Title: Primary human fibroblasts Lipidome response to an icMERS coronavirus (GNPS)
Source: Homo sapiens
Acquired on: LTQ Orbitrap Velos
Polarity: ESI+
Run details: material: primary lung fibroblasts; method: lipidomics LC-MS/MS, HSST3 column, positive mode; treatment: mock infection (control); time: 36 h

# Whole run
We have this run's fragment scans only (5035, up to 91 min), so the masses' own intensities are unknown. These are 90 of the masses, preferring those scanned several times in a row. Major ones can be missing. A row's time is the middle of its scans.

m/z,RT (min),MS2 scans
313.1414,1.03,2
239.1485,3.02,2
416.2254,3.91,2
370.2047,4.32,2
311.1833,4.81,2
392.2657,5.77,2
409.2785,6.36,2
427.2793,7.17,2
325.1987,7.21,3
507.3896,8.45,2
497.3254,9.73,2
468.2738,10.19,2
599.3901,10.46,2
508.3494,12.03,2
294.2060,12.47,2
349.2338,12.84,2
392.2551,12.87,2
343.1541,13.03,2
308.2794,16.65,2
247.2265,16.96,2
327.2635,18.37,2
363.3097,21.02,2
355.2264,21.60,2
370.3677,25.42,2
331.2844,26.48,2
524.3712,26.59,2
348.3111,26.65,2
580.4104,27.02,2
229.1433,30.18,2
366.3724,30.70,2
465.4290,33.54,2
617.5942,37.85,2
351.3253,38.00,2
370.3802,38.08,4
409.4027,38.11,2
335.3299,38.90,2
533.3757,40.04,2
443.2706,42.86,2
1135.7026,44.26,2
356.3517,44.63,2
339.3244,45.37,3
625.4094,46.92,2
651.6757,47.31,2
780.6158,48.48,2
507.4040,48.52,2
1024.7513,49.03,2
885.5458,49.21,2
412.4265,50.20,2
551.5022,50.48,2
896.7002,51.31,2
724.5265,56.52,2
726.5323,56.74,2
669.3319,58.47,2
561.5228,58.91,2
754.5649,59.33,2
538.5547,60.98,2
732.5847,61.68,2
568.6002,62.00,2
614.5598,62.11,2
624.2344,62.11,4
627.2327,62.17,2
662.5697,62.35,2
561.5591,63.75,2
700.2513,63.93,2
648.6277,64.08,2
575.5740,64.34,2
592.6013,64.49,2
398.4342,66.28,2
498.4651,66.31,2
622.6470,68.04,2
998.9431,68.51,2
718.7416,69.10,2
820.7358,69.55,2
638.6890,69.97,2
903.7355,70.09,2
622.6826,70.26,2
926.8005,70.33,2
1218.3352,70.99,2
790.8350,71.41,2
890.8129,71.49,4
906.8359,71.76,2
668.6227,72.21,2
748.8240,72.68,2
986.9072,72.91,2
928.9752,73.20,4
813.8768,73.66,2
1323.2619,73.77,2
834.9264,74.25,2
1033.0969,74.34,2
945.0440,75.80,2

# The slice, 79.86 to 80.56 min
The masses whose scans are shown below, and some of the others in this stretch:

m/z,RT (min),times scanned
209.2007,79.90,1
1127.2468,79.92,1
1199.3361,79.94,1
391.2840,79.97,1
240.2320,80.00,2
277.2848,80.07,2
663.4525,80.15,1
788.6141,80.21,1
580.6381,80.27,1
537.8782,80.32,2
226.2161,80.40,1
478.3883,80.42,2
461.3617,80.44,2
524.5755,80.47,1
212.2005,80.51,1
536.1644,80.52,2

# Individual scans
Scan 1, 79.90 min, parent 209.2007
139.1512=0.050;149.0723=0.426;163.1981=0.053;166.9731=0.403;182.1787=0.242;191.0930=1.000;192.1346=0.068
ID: The ion is C13H25N2+. This scan alone may not settle the call. Much of the strong signal is not assigned to this ion.

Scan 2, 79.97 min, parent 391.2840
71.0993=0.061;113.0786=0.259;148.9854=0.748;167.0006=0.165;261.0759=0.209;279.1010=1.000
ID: The ion is C24H39O4+. This scan alone may not settle the call. Much of the strong signal is not assigned to this ion.

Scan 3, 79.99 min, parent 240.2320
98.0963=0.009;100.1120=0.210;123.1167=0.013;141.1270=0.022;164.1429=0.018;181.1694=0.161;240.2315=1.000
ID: Ion formula probably C15H30NO+. Estimated probability 0.64.
Annotated peaks: 98.0963 C6H12N+; 100.1120 C6H14N+; 123.1167 C9H15+; 141.1270 C9H17O+ loss of C6H13N; 240.2315 C15H30NO+ (precursor)

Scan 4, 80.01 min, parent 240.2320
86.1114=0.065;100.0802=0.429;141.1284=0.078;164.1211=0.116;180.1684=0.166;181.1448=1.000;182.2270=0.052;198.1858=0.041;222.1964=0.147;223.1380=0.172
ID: Ion formula probably C15H30NO+.

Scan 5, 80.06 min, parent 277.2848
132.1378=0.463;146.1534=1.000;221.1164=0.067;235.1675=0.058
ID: Fragments with one fitting formula: 146.1534 C8H20NO+, 132.1378 C7H18NO+. No formula scored well. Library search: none.

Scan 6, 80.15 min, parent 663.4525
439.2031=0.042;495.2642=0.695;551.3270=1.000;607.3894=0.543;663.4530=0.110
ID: Likely Tris(2,4-di-tert-butylphenyl)phosphate, CC(C)(C)c1ccc(OP(=O)(Oc2ccc(C(C)(C)C)cc2C(C)(C)C)Oc2ccc(C(C)(C)C)cc2C(C)(C)C)c(C(C)(C)C)c1 or a close isomer (C42H63O4P, [M+H]+). Estimated probability 0.75. Likely class: Organic phosphoric acids and derivatives.
Chance of each structure for C42H63O4P [M+H]+: Tris(2,4-di-tert-butylphenyl)phosphate, CC(C)(C)c1ccc(OP(=O)(Oc2ccc(C(C)(C)C)cc2C(C)(C)C)Oc2ccc(C(C)(C)C)cc2C(C)(C)C)c(C(C)(C)C)c1: 0.49; tris(3,5-ditert-butylphenyl) phosphate, CC(C)(C)c1cc(OP(=O)(Oc2cc(C(C)(C)C)cc(C(C)(C)C)c2)Oc2cc(C(C)(C)C)cc(C(C)(C)C)c2)cc(C(C)(C)C)c1: 0.04; none of these: 0.47
Annotated peaks: 439.2031 C26H32O4P+; 495.2642 C30H40O4P+; 551.3270 C34H48O4P+; 607.3894 C38H56O4P+ loss of C4H8; 663.4530 C42H64O4P+ (precursor)

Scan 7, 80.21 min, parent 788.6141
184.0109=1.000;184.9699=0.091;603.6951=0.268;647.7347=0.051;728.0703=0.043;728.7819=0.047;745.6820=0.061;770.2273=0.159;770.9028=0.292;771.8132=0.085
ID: Ion formula probably C44H87NO8P+.

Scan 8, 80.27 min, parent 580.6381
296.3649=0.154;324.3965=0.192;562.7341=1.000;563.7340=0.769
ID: Reads as inorganic or metal-containing ion. This scan alone may not settle the call. Estimated probability 0.78.

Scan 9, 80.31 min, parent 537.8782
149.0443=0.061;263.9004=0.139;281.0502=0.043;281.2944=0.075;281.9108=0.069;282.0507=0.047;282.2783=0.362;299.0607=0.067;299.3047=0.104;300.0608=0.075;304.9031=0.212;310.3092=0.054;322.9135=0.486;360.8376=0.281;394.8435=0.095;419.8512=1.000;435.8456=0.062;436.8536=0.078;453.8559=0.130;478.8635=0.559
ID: Reads as inorganic or metal-containing ion. Estimated probability 0.80.

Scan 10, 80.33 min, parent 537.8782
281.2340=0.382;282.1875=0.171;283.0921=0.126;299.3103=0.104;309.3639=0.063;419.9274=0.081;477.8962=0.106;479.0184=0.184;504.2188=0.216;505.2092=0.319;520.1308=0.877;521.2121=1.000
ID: Reads as inorganic or metal-containing ion. This scan alone may not settle the call. Estimated probability 0.78.

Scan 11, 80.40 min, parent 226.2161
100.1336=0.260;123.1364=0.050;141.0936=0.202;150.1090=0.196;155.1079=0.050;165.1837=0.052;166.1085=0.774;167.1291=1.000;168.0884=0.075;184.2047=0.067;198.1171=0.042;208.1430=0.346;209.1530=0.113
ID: Ion formula probably C14H28NO+. Much of the strong signal is not assigned to this ion.

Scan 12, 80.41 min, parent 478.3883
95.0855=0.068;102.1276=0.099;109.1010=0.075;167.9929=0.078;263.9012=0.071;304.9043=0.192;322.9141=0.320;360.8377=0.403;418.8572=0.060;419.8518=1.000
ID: Ion formula probably C29H52NO4+. This scan alone may not settle the call. Much of the strong signal is not assigned to this ion.

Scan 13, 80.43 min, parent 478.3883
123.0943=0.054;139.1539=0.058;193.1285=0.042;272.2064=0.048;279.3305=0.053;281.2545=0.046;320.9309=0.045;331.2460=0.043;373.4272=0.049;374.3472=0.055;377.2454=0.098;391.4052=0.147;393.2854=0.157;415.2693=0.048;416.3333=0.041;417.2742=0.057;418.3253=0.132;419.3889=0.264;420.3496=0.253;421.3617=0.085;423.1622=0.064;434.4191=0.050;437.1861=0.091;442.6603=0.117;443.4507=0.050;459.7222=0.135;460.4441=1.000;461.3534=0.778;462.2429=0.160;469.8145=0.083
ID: Ion formula probably C29H52NO4+.

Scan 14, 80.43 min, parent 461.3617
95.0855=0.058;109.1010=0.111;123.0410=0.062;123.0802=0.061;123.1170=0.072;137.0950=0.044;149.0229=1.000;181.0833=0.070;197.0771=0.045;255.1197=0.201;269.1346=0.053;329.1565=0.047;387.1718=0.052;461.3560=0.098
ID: C29H49O4+; most likely C29H48O4 as [M+H]+. No structure assigned. Estimated probability 0.90. Likely class: Benzene and substituted derivatives. This scan alone may not settle the call.
Chance of each structure for C29H48O4 [M+H]+: 1-O-decyl 2-O-undecyl benzene-1,2-dicarboxylate, CCCCCCCCCCCOC(=O)c1ccccc1C(=O)OCCCCCCCCCC: 0.19; 2-henicosoxycarbonylbenzoic acid, CCCCCCCCCCCCCCCCCCCCCOC(=O)c1ccccc1C(=O)O: 0.09; none of these: 0.72
Annotated peaks: 95.0855 C7H11+; 109.1010 C8H13+; 123.0802 C8H11O+; 123.1170 C9H15+; 137.0950 C9H13O+; 149.0229 C8H5O3+

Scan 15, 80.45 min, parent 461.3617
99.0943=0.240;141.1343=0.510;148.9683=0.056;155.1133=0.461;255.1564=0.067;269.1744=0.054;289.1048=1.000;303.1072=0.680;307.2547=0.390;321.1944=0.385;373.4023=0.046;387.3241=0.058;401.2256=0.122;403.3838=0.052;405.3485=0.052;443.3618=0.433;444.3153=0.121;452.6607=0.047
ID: Ion formula probably C29H49O4+. This scan alone may not settle the call. Much of the strong signal is not assigned to this ion.

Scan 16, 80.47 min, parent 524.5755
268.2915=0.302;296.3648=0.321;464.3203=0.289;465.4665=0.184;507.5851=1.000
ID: Ion formula probably C35H74NO+.

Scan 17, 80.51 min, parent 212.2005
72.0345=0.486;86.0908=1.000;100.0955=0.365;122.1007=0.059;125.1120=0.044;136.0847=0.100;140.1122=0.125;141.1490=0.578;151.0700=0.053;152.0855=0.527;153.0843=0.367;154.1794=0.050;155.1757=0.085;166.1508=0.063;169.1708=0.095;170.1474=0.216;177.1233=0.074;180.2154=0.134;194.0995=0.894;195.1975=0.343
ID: Ion formula probably C13H26NO+. Much of the strong signal is not assigned to this ion.

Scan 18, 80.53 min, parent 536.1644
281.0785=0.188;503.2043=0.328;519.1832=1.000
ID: Reads as siloxane background ion. This scan alone may not settle the call. Estimated probability 0.93.

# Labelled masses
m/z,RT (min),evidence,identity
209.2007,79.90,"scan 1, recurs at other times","probably C13H25N2+ (the spectrum may be mixed) (perhaps background, or a peak's tail)"
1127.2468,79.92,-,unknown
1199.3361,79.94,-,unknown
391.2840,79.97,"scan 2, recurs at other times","probably C24H39O4+ (the spectrum may be mixed) (perhaps background, or a peak's tail)"
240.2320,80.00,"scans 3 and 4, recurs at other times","tentatively C15H30NO+ (perhaps background, or a peak's tail)"
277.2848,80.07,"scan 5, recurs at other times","unknown (perhaps background, or a peak's tail)"
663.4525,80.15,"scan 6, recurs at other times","likely Tris(2,4-di-tert-butylphenyl)phosphate or an isomer, C42H63O4P [M+H]+, usually a lab contaminant (perhaps background, or a peak's tail)"
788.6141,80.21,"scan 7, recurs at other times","tentatively C44H87NO8P+ (perhaps background, or a peak's tail)"
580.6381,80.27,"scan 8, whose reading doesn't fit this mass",unknown
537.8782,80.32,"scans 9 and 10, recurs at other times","probably an inorganic or metal-containing ion (perhaps background, or a peak's tail)"
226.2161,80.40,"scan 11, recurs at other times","tentatively C14H28NO+ (the spectrum may be mixed) (perhaps background, or a peak's tail)"
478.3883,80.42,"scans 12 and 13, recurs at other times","tentatively C29H52NO4+ (the spectrum may be mixed) (perhaps background, or a peak's tail)"
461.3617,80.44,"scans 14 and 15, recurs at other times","probably C29H48O4 [M+H]+ (perhaps background, or a peak's tail)"
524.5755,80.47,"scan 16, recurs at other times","tentatively C35H74NO+ (perhaps background, or a peak's tail)"
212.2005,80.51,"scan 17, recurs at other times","tentatively C13H26NO+ (the spectrum may be mixed) (perhaps background, or a peak's tail)"
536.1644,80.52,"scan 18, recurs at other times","probably a siloxane background ion (perhaps background, or a peak's tail)"